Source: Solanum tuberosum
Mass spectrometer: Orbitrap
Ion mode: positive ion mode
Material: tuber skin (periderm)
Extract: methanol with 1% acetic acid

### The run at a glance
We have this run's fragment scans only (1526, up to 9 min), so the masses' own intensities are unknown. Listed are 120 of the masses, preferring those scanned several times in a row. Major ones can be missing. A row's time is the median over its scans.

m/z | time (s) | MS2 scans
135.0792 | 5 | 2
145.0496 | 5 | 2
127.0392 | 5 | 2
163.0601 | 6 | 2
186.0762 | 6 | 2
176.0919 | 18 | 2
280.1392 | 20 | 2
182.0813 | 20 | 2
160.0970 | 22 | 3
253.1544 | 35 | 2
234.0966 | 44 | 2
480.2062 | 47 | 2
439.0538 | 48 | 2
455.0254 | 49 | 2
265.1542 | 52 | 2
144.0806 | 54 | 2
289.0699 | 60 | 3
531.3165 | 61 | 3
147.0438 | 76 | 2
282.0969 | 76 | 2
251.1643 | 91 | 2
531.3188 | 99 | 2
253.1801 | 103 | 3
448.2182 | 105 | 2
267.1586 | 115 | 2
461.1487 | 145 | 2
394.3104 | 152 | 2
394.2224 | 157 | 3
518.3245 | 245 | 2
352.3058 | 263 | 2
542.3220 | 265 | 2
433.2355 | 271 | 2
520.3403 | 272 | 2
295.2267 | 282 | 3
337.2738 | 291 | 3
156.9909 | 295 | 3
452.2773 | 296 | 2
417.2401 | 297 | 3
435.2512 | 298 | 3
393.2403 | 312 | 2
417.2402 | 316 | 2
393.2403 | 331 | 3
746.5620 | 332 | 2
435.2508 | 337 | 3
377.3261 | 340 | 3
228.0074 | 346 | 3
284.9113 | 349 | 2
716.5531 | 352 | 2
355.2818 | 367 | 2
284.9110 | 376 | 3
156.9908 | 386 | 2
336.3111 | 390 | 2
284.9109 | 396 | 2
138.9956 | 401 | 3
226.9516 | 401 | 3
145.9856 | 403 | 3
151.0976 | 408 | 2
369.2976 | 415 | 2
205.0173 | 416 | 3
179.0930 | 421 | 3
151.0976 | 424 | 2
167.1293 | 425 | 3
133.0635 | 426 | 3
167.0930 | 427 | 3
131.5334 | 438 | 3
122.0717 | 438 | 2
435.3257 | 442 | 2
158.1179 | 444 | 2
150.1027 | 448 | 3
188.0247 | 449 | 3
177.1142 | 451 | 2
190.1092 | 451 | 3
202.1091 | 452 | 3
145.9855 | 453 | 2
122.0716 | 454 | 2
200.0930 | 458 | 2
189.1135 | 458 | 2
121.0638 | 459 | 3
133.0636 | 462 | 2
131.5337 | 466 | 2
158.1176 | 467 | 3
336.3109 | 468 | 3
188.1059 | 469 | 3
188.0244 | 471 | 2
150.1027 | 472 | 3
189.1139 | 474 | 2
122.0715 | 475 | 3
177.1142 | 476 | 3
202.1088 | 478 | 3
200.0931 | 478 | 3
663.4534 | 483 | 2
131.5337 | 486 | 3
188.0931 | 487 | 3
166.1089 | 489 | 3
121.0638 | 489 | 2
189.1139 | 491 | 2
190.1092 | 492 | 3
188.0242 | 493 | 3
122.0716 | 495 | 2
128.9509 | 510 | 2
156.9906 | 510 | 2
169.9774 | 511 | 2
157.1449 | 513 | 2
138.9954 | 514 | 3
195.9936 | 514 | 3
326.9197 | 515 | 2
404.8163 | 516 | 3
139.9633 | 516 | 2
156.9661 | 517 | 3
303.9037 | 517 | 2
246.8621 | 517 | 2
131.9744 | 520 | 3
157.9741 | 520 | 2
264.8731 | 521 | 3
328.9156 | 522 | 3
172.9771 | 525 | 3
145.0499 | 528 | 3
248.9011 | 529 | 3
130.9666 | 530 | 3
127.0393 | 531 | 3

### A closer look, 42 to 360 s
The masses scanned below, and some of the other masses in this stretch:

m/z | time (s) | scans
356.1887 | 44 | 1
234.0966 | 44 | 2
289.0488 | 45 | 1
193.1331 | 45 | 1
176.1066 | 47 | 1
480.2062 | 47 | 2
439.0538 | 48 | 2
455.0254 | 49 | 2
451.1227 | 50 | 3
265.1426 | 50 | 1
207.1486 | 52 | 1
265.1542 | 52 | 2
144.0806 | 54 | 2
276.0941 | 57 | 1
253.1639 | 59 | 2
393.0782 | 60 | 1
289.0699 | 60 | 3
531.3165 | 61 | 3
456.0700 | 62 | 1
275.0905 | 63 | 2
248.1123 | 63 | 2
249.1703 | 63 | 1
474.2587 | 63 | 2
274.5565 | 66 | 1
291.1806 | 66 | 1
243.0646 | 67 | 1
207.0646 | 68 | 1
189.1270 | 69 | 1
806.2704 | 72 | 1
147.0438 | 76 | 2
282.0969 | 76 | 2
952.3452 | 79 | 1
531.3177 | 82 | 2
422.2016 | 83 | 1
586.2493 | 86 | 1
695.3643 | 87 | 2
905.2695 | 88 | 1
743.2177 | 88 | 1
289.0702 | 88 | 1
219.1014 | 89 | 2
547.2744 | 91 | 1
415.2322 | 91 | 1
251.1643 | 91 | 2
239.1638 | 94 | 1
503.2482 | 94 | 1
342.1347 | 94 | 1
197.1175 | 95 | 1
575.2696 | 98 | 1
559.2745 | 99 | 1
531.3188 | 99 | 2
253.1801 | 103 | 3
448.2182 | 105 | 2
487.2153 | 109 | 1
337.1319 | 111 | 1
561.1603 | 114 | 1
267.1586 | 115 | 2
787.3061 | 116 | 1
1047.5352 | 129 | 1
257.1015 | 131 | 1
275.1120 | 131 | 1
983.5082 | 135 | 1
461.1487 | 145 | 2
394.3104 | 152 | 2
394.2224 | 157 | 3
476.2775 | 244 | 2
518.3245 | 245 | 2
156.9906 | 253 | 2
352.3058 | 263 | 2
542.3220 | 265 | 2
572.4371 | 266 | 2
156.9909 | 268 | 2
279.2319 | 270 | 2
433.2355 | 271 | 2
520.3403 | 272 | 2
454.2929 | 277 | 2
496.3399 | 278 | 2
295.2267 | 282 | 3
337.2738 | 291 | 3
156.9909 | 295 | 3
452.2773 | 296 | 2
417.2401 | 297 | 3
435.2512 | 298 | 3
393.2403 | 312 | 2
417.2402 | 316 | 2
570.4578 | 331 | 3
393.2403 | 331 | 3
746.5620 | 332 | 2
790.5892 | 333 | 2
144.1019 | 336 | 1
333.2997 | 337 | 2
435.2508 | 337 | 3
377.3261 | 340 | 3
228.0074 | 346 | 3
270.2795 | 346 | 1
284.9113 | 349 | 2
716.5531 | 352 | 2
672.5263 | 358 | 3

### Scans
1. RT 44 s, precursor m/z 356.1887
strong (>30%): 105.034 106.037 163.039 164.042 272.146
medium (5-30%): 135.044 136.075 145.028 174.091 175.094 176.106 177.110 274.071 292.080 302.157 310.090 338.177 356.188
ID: Mass differences fit H2O to 338.177. Formula: undetermined. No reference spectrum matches.

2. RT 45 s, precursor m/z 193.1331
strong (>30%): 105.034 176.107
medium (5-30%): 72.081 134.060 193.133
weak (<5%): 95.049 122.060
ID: [M+H]+ of C11H16N2O; best candidate, uncertain: Aminobutyl benzamide, NCCCCNC(=O)c1ccccc1.
Assigned peaks: m/z 193.133 precursor | m/z 176.107 C11H14NO+ (NH3 lost) | m/z 134.060 C8H8NO+ (C3H9N lost) | m/z 105.034 C7H5O+ (C4H12N2 lost) | m/z 72.081 C4H10N+ (C7H7NO lost)
Structure candidates for C11H16N2O [M+H]+, most likely first: Aminobutyl benzamide, NCCCCNC(=O)c1ccccc1: 0.68 | none of these: 0.32

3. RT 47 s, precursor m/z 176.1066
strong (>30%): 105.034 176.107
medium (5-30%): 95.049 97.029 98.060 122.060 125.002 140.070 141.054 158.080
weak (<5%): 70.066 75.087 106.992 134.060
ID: Elutes with scan 2, and the two masses fit one molecule, C11H16N2O, as [M+H]+ there and [M+H-NH3]+ here. That would make the ion C11H14NO+.
Assigned peaks: m/z 176.107 precursor | m/z 134.060 C8H8NO+ (C3H6 lost) | m/z 122.060 C7H8NO+ (C4H6 lost) | m/z 105.034 C7H5O+ (C4H9N lost) | m/z 98.060 C5H8NO+ (C6H6 lost) | m/z 95.049 C6H7O+ (C5H7N lost)

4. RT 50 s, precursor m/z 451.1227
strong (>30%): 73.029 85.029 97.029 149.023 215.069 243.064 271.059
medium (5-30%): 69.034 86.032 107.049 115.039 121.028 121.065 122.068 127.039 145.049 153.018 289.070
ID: [M+H]+ of C21H22O11; a weak lead is Hovetrichoside C, O=C1c2c(OC3OC(CO)C(O)C(O)C3O)cc(O)cc2OC1(O)Cc1ccc(O)cc1 or something close to it.
Assigned peaks: m/z 289.070 C15H13O6+ (C6H10O5 lost) | m/z 271.059 C15H11O5+ (C6H12O6 lost) | m/z 243.064 C14H11O4+ | m/z 215.069 C13H11O3+ | m/z 153.018 C7H5O4+ | m/z 149.023 C8H5O3+ | m/z 145.049 C6H9O4+ | m/z 127.039 C6H7O3+ | m/z 121.065 C8H9O+ | m/z 121.028 C7H5O2+ | m/z 115.039 C5H7O3+ | m/z 107.049 C7H7O+ | m/z 97.029 C5H5O2+ | m/z 85.029 C4H5O2+ | m/z 73.029 C3H5O2+ | m/z 69.034 C4H5O+
Structure candidates for C21H22O11 [M+H]+, most likely first: Hovetrichoside C, O=C1c2c(OC3OC(CO)C(O)C(O)C3O)cc(O)cc2OC1(O)Cc1ccc(O)cc1: 0.31 | O=C1c2c(O)cc(O)cc2OC(c2ccc(O)cc2)C1OC1OC(CO)C(O)C(O)C1O: 0.19 | Maesopsin 6-glucopyranoside, O=C1c2c(O)cc(OC3OC(CO)C(O)C(O)C3O)cc2OC1(O)Cc1ccc(O)cc1: 0.05 | none of these: 0.45

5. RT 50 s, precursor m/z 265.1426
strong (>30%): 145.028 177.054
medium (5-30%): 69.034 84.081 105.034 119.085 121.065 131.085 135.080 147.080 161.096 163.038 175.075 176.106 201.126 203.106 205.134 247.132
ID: Mass differences fit C6H10O4 to 119.085. Low-mass fragments fit 131.085 C10H11+, 119.085 C9H11+, 84.081 C5H10N+, 69.034 C4H5O+. Formula: undetermined. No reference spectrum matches.

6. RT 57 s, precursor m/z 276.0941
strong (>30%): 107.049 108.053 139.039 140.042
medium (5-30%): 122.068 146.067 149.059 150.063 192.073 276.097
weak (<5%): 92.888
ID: Ion formula probably C15H15O5+. What was isolated is the M+1 isotope of that ion.

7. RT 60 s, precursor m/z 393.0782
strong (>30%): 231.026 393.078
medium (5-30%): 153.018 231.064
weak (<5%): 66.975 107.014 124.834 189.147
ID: Ion formula probably C16H18NaO10+.
Assigned peaks: m/z 393.078 precursor | m/z 231.064 C11H12NaO4+ (C5H6O6 lost) | m/z 231.026 C10H8NaO5+ (C6H10O5 lost) | m/z 153.018 C7H5O4+
Structure candidates for C16H18O10 [M+Na]+, most likely first: fraxin, COc1cc2ccc(=O)oc2c(OC2OC(CO)C(O)C(O)C2O)c1O: 0.29 | none of these: 0.71

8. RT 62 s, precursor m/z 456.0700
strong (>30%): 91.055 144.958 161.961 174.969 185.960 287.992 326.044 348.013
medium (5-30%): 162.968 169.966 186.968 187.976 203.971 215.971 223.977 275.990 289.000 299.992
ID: Likely inorganic or metal-containing ion.

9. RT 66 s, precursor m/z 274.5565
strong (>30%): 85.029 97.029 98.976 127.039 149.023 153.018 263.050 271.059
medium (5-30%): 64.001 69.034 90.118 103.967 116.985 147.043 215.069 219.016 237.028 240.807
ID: Low-mass fragments fit 69.034 C4H5O+. Formula: undetermined. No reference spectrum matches.

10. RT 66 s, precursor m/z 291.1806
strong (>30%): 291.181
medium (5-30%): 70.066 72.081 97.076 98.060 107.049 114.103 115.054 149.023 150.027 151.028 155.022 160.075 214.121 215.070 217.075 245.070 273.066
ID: Low-mass fragments fit 97.076 C5H9N2+, 72.081 C4H10N+, 70.066 C4H8N+. Possible markers: 70.066 (proline immonium). Formula: undetermined. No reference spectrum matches.

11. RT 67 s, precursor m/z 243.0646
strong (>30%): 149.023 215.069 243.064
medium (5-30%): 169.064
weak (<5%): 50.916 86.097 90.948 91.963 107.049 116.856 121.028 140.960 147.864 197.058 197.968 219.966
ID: Likely formula C14H10O4 ([M+H]+, ion C14H11O4+).
Assigned peaks: m/z 243.064 precursor | m/z 215.069 C13H11O3+ (CO lost) | m/z 149.023 C8H5O3+ (C6H6O lost) | m/z 121.028 C7H5O2+ (C7H6O2 lost)
Structure candidates for C14H10O4 [M+H]+, most likely first: 6-hydroxy-3-(4-hydroxyphenyl)-3H-1-benzofuran-2-one, O=C1Oc2cc(O)ccc2C1c1ccc(O)cc1: 0.22 | none of these: 0.78

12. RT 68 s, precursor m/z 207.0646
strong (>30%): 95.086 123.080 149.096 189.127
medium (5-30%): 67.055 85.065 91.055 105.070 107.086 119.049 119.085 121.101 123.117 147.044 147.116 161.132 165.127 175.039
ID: Ion formula C11H11O4+; adduct and structure open.

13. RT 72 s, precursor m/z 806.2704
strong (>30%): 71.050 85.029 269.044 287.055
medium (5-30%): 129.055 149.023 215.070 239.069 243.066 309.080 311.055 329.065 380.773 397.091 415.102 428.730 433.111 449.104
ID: Ion formula probably C34H48NO21+.
Assigned peaks: m/z 433.111 C21H21O10+ | m/z 415.102 C21H19O9+ | m/z 397.091 C21H17O8+ | m/z 329.065 C17H13O7+ | m/z 311.055 C17H11O6+ | m/z 287.055 C15H11O6+ | m/z 269.044 C15H9O5+ | m/z 243.066 C14H11O4+ | m/z 239.069 C15H11O3+ | m/z 215.070 C13H11O3+ | m/z 149.023 C8H5O3+ | m/z 129.055 C6H9O3+ | m/z 85.029 C4H5O2+ | m/z 71.050 C4H7O+

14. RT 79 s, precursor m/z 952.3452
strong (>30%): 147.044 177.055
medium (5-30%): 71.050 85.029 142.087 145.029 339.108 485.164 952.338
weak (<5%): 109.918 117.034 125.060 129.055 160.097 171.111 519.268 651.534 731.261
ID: Low-mass fragments fit 142.087 C7H12NO2+, 85.029 C4H5O2+, 71.050 C4H7O+. Formula: undetermined. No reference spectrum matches.

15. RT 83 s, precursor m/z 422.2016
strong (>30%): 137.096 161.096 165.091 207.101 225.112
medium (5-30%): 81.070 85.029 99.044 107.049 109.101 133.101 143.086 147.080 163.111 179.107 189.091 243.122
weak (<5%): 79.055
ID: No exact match. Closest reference: a known compound, CC1=C(COC2OC(CO)C(O)C(O)C2O)C(C(CO)C(=O)O)CC1 ([M+NH4]+ 380.1915), shifted by +42.0106 (+C2H2O). That gives C18H28O10 ([M+NH4]+). The link is tentative.
Assigned peaks: m/z 225.112 C12H17O4+ (C6H15NO6 lost) | m/z 207.101 C12H15O3+ | m/z 189.091 C12H13O2+ | m/z 179.107 C11H15O2+ | m/z 165.091 C10H13O2+ | m/z 163.111 C11H15O+ | m/z 161.096 C11H13O+ | m/z 147.080 C10H11O+ | m/z 137.096 C9H13O+ | m/z 109.101 C8H13+ | m/z 79.055 C6H7+

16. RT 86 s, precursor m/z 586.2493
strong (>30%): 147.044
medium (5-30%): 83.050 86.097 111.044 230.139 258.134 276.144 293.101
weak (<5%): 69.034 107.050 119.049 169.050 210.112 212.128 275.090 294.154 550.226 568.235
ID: Likely formula C27H39NO13 ([M+H]+, ion C27H40NO13+).
Assigned peaks: m/z 293.101 C15H17O6+ | m/z 276.144 C12H22NO6+ | m/z 258.134 C12H20NO5+ | m/z 230.139 C11H20NO4+ | m/z 147.044 C9H7O2+ | m/z 119.049 C8H7O+ | m/z 111.044 C6H7O2+ | m/z 86.097 C5H12N+ | m/z 83.050 C5H7O+

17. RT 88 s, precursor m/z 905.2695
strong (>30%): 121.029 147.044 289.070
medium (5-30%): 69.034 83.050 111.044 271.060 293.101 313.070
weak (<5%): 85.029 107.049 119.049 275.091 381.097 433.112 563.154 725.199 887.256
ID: Likely formula C42H48O22 ([M+H]+, ion C42H49O22+).
Assigned peaks: m/z 433.112 C21H21O10+ | m/z 313.070 C17H13O6+ | m/z 293.101 C15H17O6+ | m/z 289.070 C15H13O6+ | m/z 275.091 C15H15O5+ | m/z 271.060 C15H11O5+ | m/z 147.044 C9H7O2+ | m/z 121.029 C7H5O2+ | m/z 119.049 C8H7O+ | m/z 111.044 C6H7O2+ | m/z 83.050 C5H7O+ | m/z 69.034 C4H5O+

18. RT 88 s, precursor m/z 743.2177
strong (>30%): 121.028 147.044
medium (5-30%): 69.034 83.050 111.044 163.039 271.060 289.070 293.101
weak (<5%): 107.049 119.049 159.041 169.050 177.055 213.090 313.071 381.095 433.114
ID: Ion formula C36H39O17+; adduct and structure open.
Assigned peaks: m/z 293.101 C15H17O6+ | m/z 289.070 C15H13O6+ | m/z 271.060 C15H11O5+ | m/z 163.039 C9H7O3+ | m/z 147.044 C9H7O2+ | m/z 121.028 C7H5O2+ | m/z 111.044 C6H7O2+ | m/z 83.050 C5H7O+ | m/z 69.034 C4H5O+

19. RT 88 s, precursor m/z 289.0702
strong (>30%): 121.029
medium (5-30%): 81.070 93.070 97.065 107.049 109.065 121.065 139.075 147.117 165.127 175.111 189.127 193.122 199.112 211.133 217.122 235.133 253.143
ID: Likely formula C15H12O6 ([M+H]+, ion C15H13O6+).
Assigned peaks: m/z 121.065 C8H9O+ (C7H4O5 lost) | m/z 121.029 C7H5O2+ (C8H8O4 lost) | m/z 109.065 C7H9O+ (C8H4O5 lost) | m/z 107.049 C7H7O+ (C8H6O5 lost) | m/z 93.070 C7H9+ (C8H4O6 lost)

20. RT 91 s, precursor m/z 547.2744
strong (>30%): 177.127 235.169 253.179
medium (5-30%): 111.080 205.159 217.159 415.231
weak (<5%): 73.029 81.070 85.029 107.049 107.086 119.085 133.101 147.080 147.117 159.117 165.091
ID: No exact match. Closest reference: Eriojaposide A, CC1=CC(=O)CC(C)(C)C1C=CC(C)OC1OC(COC2OCC(O)C(O)C2O)C(O)C(O)C1O ([M+H]+ 503.2487), shifted by +44.0262 (+C2H4O). Ion C26H43O12+, neutral C26H42O12. The scaffold is a hypothesis.
Assigned peaks: m/z 415.231 C21H35O8+ (C5H8O4 lost) | m/z 253.179 C15H25O3+ | m/z 235.169 C15H23O2+ | m/z 217.159 C15H21O+ | m/z 177.127 C12H17O+ | m/z 165.091 C10H13O2+ | m/z 147.117 C11H15+ | m/z 133.101 C10H13+ | m/z 119.085 C9H11+ | m/z 111.080 C7H11O+ | m/z 107.086 C8H11+ | m/z 107.049 C7H7O+ | m/z 85.029 C4H5O2+ | m/z 81.070 C6H9+ | m/z 73.029 C3H5O2+

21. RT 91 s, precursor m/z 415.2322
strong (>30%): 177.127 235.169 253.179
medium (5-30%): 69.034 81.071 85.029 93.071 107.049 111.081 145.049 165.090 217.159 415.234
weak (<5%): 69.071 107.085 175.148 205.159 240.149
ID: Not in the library, but it fragments like 3,5,5-Trimethyl-4-[3-(beta-D-glucopyranosyloxy)butyl]-2-cyclohexene-1-one (CC1=CC(=O)CC(C)(C)C1CCC(C)OC1OC(CO)C(O)C(O)C1O) offset by +42.0106 = +C2H2O. Ion C21H35O8+, neutral C21H34O8. The link is tentative.
Assigned peaks: m/z 415.234 precursor | m/z 253.179 C15H25O3+ (C6H10O5 lost) | m/z 235.169 C15H23O2+ (C6H12O6 lost) | m/z 217.159 C15H21O+ (C6H14O7 lost) | m/z 177.127 C12H17O+ | m/z 175.148 C13H19+ | m/z 165.090 C10H13O2+ | m/z 145.049 C6H9O4+ | m/z 111.081 C7H11O+ | m/z 107.085 C8H11+ | m/z 85.029 C4H5O2+ | m/z 81.071 C6H9+ | m/z 69.071 C5H9+

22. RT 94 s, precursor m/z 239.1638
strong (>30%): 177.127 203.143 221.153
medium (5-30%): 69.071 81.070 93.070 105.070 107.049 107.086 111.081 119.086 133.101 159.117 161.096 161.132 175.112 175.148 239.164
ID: Ion formula probably C14H23O3+. The call may need more than this one scan.
Assigned peaks: m/z 239.164 precursor | m/z 221.153 C14H21O2+ (H2O lost) | m/z 203.143 C14H19O+ (2 H2O lost) | m/z 177.127 C12H17O+ (C2H6O2 lost) | m/z 175.148 C13H19+ (CH2O2 + H2O lost) | m/z 175.112 C12H15O+ | m/z 161.132 C12H17+ (C2H6O3 lost) | m/z 161.096 C11H13O+ | m/z 159.117 C12H15+ | m/z 133.101 C10H13+ (C4H10O3 lost) | m/z 119.086 C9H11+ (C5H12O3 lost) | m/z 111.081 C7H11O+ (C7H12O2 lost) | m/z 107.086 C8H11+ (C6H12O3 lost) | m/z 107.049 C7H7O+ (C7H16O2 lost) | m/z 105.070 C8H9+ (C6H14O3 lost) | m/z 93.070 C7H9+ (C7H14O3 lost) | m/z 81.070 C6H9+ (C8H14O3 lost) | m/z 69.071 C5H9+ (C9H14O3 lost)

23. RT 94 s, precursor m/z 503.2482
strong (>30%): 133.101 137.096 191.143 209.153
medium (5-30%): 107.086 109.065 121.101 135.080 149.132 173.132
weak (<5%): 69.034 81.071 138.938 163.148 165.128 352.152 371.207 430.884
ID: Likely formula C24H38O11 ([M+H]+, ion C24H39O11+).
Assigned peaks: m/z 209.153 C13H21O2+ | m/z 191.143 C13H19O+ | m/z 173.132 C13H17+ | m/z 149.132 C11H17+ | m/z 137.096 C9H13O+ | m/z 135.080 C9H11O+ | m/z 133.101 C10H13+ | m/z 121.101 C9H13+ | m/z 109.065 C7H9O+ | m/z 107.086 C8H11+
Structure candidates for C24H38O11 [M+H]+, most likely first: Eriojaposide A, CC1=CC(=O)CC(C)(C)C1C=CC(C)OC1OC(COC2OCC(O)C(O)C2O)C(O)C(O)C1O: 0.27 | CC1=CC(=O)CC(C)(C)C1C=CC(C)OC1OC(COC2OC(CO)C(O)C2O)C(O)C(O)C1O: 0.10 | 3-Oxo-alpha-ionol 9-[apiosyl-(1->6)-glucoside], CC1=CC(=O)CC(C)(C)C1C=CC(C)OC1OC(COC2OCC(O)(CO)C2O)C(O)C(O)C1O: 0.08 | none of these: 0.55

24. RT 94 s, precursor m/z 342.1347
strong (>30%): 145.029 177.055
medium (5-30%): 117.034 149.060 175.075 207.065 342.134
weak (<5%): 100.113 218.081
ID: Ion formula C19H20NO5+; adduct and structure open.
Assigned peaks: m/z 342.134 precursor | m/z 218.081 C12H12NO3+ (C7H8O2 lost) | m/z 207.065 C11H11O4+ (C8H9NO lost) | m/z 177.055 C10H9O3+ (C9H11NO2 lost) | m/z 175.075 C11H11O2+ (C8H9NO3 lost) | m/z 149.060 C9H9O2+ (C10H11NO3 lost) | m/z 145.029 C9H5O2+ (C10H15NO3 lost) | m/z 117.034 C8H5O+

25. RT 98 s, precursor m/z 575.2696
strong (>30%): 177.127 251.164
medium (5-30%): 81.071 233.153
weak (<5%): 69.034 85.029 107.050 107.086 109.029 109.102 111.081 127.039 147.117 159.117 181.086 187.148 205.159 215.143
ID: Ion formula probably C27H43O13+.
Assigned peaks: m/z 251.164 C15H23O3+ | m/z 233.153 C15H21O2+ | m/z 205.159 C14H21O+ | m/z 177.127 C12H17O+ | m/z 107.050 C7H7O+ | m/z 85.029 C4H5O2+ | m/z 81.071 C6H9+

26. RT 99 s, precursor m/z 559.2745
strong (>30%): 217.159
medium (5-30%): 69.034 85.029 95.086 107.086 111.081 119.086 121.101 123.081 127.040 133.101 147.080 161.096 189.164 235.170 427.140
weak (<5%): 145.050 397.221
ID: Ion formula probably C27H43O12+.
Assigned peaks: m/z 397.221 C21H33O7+ (C6H10O5 lost) | m/z 235.170 C15H23O2+ | m/z 217.159 C15H21O+ | m/z 189.164 C14H21+ | m/z 161.096 C11H13O+ | m/z 147.080 C10H11O+ | m/z 145.050 C6H9O4+ | m/z 133.101 C10H13+ | m/z 127.040 C6H7O3+ | m/z 123.081 C8H11O+ | m/z 121.101 C9H13+ | m/z 119.086 C9H11+ | m/z 111.081 C7H11O+ | m/z 107.086 C8H11+ | m/z 95.086 C7H11+ | m/z 85.029 C4H5O2+ | m/z 69.034 C4H5O+

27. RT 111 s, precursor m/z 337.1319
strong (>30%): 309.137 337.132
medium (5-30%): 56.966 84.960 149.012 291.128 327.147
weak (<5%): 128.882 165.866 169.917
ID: Mass differences fit CO to 309.137, CH2O2 to 291.128. Candidate ion formulas, none certain: C14H25O7S+ 0.09. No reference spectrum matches.

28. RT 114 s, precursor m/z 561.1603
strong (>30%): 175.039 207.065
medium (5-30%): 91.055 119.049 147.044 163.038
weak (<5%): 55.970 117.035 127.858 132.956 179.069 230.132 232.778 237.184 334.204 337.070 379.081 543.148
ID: Ion formula C27H29O13+; adduct and structure open.
Assigned peaks: m/z 207.065 C11H11O4+ | m/z 175.039 C10H7O3+ | m/z 163.038 C9H7O3+ | m/z 147.044 C9H7O2+ | m/z 119.049 C8H7O+ | m/z 91.055 C7H7+

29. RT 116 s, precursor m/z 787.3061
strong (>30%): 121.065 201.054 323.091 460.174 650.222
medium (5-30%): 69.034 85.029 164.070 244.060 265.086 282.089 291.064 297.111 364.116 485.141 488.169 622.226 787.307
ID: Likely formula C42H46N2O13 ([M+H]+, ion C42H47N2O13+).
Assigned peaks: m/z 787.307 precursor | m/z 650.222 C34H36NO12+ (C8H11NO lost) | m/z 485.141 C20H25N2O12+ | m/z 460.174 C27H26NO6+ | m/z 323.091 C19H15O5+ | m/z 297.111 C18H17O4+ | m/z 291.064 C18H11O4+ | m/z 282.089 C17H14O4+• | m/z 265.086 C17H13O3+ | m/z 244.060 C13H10NO4+ | m/z 201.054 C12H9O3+ | m/z 164.070 C9H10NO2+ | m/z 121.065 C8H9O+ | m/z 85.029 C4H5O2+ | m/z 69.034 C4H5O+

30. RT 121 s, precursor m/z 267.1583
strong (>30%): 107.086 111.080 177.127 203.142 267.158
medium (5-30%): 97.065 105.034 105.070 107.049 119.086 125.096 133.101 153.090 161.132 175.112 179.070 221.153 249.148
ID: Ion formula C15H23O4+; adduct and structure open.
Assigned peaks: m/z 267.158 precursor | m/z 249.148 C15H21O3+ (H2O lost) | m/z 221.153 C14H21O2+ (CH2O2 lost) | m/z 203.142 C14H19O+ (CH2O2 + H2O lost) | m/z 179.070 C10H11O3+ (C5H12O lost) | m/z 177.127 C12H17O+ (C3H6O3 lost) | m/z 175.112 C12H15O+ (C3H8O3 lost) | m/z 161.132 C12H17+ (C3H6O4 lost) | m/z 153.090 C9H13O2+ (C6H10O2 lost) | m/z 133.101 C10H13+ (C5H10O4 lost) | m/z 125.096 C8H13O+ (C7H10O3 lost) | m/z 119.086 C9H11+ (C6H12O4 lost) | m/z 111.080 C7H11O+ (C8H12O3 lost) | m/z 107.086 C8H11+ (C7H12O4 lost) | m/z 107.049 C7H7O+ (C8H16O3 lost) | m/z 105.070 C8H9+ (C7H14O4 lost) | m/z 105.034 C7H5O+ (C8H18O3 lost) | m/z 97.065 C6H9O+ (C9H14O3 lost)

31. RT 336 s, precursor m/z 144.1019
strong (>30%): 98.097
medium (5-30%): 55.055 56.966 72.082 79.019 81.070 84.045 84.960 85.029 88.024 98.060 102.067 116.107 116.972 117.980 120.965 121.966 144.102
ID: Ion formula C7H14NO2+; adduct and structure open.
Assigned peaks: m/z 144.102 precursor | m/z 116.107 C6H14NO+ (CO lost) | m/z 98.097 C6H12N+ (CH2O2 lost) | m/z 98.060 C5H8NO+ (C2H6O lost) | m/z 85.029 C4H5O2+ (C3H9N lost) | m/z 84.045 C4H6NO+ (C3H8O lost) | m/z 81.070 C6H9+ (CH5NO2 lost) | m/z 79.019 C5H3O+ | m/z 72.082 C4H10N+ (C3H4O2 lost) | m/z 55.055 C4H7+ (C3H7NO2 lost)

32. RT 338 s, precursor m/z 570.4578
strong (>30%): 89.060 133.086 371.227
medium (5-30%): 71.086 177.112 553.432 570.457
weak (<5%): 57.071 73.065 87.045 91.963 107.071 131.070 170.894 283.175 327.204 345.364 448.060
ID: Likely formula C29H60O9 ([M+NH4]+, ion C29H64NO9+).
Assigned peaks: m/z 570.457 precursor | m/z 553.432 C29H61O9+ (NH3 lost) | m/z 371.227 C16H35O9+ (C13H29N lost) | m/z 177.112 C8H17O4+ | m/z 133.086 C6H13O3+ | m/z 89.060 C4H9O2+ | m/z 71.086 C5H11+ | m/z 57.071 C4H9+
Structure candidates for C29H60O9 [M+NH4]+, most likely first: CCCCCCCCCCCC(C)OCCOCCOCCOCCOCCOCCOCCOCCO: 0.26 | CCCCCCCCCCCCCOCCOCCOCCOCCOCCOCCOCCOCCO: 0.14 | CCCCCCCCCCC(CC)OCCOCCOCCOCCOCCOCCOCCOCCO (in silico): 0.04 | CCCCCCC(CCCCCC)OCCOCCOCCOCCOCCOCCOCCOCCO (in silico): 0.03 | none of these: 0.53

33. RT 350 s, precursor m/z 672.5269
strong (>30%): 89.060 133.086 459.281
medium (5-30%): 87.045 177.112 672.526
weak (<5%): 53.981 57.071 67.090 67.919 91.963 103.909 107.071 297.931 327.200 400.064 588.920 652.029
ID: Likely formula C34H70O11 ([M+NH4]+, ion C34H74NO11+).
Assigned peaks: m/z 672.526 precursor | m/z 459.281 C20H43O11+ | m/z 177.112 C8H17O4+ | m/z 133.086 C6H13O3+ | m/z 107.071 C4H11O3+ | m/z 89.060 C4H9O2+ | m/z 87.045 C4H7O2+
Structure candidates for C34H70O11 [M+NH4]+, most likely first: CCCCCCCCCCCCCCOCCOCCOCCOCCOCCOCCOCCOCCOCCOCCO: 0.28 | CCCCCCCCCCCCC(C)OCCOCCOCCOCCOCCOCCOCCOCCOCCOCCO (in silico): 0.05 | none of these: 0.67

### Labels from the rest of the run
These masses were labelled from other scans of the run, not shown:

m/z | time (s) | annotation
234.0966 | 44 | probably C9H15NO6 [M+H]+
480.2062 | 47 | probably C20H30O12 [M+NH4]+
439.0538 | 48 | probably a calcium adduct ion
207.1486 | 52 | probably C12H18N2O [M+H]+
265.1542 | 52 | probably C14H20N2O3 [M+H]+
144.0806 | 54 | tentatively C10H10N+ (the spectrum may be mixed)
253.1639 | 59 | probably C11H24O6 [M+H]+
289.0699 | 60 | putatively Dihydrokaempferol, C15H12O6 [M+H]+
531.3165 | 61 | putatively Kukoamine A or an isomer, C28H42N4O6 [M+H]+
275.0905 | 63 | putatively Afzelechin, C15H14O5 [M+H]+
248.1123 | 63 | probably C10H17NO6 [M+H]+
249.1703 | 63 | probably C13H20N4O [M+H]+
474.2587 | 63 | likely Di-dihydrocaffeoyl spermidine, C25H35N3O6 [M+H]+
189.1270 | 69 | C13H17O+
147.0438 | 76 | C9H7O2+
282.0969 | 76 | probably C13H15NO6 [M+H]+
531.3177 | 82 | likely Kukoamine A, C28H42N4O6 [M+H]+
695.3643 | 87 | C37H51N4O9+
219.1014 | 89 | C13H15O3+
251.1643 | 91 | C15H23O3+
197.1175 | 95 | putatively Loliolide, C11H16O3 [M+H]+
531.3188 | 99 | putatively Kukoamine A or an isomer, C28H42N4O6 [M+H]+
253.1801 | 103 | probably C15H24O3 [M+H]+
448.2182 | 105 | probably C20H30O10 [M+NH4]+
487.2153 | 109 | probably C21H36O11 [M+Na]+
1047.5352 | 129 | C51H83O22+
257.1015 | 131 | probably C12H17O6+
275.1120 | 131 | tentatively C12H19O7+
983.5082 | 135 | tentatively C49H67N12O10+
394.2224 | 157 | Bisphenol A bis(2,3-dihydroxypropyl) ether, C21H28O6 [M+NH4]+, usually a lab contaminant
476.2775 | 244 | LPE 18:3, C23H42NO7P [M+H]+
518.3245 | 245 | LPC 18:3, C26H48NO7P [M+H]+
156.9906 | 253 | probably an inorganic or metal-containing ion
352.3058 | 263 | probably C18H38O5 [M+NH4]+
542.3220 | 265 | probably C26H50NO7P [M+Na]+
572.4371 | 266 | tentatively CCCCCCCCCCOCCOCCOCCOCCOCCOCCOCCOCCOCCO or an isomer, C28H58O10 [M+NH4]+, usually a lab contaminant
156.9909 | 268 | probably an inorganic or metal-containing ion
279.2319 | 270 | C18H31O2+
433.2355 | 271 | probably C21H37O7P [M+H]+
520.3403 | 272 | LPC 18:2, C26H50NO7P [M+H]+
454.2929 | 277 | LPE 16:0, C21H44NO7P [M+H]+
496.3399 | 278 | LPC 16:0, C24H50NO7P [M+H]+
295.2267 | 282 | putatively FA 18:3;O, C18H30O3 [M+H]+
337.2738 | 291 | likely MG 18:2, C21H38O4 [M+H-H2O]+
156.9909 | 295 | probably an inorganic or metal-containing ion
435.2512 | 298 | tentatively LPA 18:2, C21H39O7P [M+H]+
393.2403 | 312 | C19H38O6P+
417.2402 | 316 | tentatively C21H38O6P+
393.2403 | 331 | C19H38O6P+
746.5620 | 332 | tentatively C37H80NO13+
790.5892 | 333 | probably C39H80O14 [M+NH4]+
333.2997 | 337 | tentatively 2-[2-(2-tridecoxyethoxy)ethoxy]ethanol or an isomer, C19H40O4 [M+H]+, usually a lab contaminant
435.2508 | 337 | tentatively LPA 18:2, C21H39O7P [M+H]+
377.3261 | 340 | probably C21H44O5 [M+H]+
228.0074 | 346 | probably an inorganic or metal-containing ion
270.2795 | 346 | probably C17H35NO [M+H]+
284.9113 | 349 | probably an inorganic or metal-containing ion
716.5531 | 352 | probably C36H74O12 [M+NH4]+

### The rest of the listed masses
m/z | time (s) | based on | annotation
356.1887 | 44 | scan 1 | unknown
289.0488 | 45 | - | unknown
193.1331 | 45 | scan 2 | tentatively Aminobutyl benzamide, C11H16N2O [M+H]+
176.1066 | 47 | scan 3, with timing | probably [M+H-NH3]+ of the molecule that gives 193.1331 (tentatively Aminobutyl benzamide)
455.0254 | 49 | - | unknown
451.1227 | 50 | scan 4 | tentatively Hovetrichoside C or an isomer, C21H22O11 [M+H]+
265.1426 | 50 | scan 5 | unknown
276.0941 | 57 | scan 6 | perhaps an isotope peak of C15H15O5+
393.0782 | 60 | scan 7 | tentatively C16H18NaO10+
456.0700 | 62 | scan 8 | probably an inorganic or metal-containing ion
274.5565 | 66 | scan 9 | unknown
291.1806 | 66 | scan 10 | unknown
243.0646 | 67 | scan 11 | probably C14H10O4 [M+H]+
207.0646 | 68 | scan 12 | probably C11H11O4+
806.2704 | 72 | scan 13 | tentatively C34H48NO21+
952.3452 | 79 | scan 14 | unknown
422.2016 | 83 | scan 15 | probably C18H28O10 [M+NH4]+
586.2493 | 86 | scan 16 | probably C27H39NO13 [M+H]+
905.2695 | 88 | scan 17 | probably C42H48O22 [M+H]+
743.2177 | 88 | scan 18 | C36H39O17+
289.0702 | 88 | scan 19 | probably C15H12O6 [M+H]+
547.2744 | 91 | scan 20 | probably C26H42O12 [M+H]+
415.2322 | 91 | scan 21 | C21H35O8+
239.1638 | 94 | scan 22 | tentatively C14H23O3+
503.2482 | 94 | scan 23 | probably C24H38O11 [M+H]+
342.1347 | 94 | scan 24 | C19H20NO5+
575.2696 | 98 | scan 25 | tentatively C27H43O13+
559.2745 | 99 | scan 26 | tentatively C27H43O12+
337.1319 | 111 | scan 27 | unknown
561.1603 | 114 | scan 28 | C27H29O13+
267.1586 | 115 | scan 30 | C15H23O4+
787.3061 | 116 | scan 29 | probably C42H46N2O13 [M+H]+
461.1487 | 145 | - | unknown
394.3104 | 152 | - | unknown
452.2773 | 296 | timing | probably [M+NH4]+ of the molecule that gives 435.2512 (tentatively LPA 18:2)
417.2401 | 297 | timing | probably [M+H-H2O]+ of the molecule that gives 435.2512 (tentatively LPA 18:2)
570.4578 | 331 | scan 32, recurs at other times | probably C29H60O9 [M+NH4]+ (perhaps background, or a peak's tail)
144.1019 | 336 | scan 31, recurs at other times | C7H14NO2+ (perhaps background, or a peak's tail)
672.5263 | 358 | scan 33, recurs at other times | probably C34H70O11 [M+NH4]+ (perhaps background, or a peak's tail)

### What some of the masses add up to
- At 45 s, 2 masses probably come from one molecule, tentatively Aminobutyl benzamide (C11H16N2O): 193.1331 [M+H]+ and 176.1066 [M+H-NH3]+.
- At 298 s, 3 masses probably come from one molecule, tentatively LPA 18:2 (C21H39O7P): 435.2512 [M+H]+, 452.2773 [M+NH4]+ and 417.2401 [M+H-H2O]+.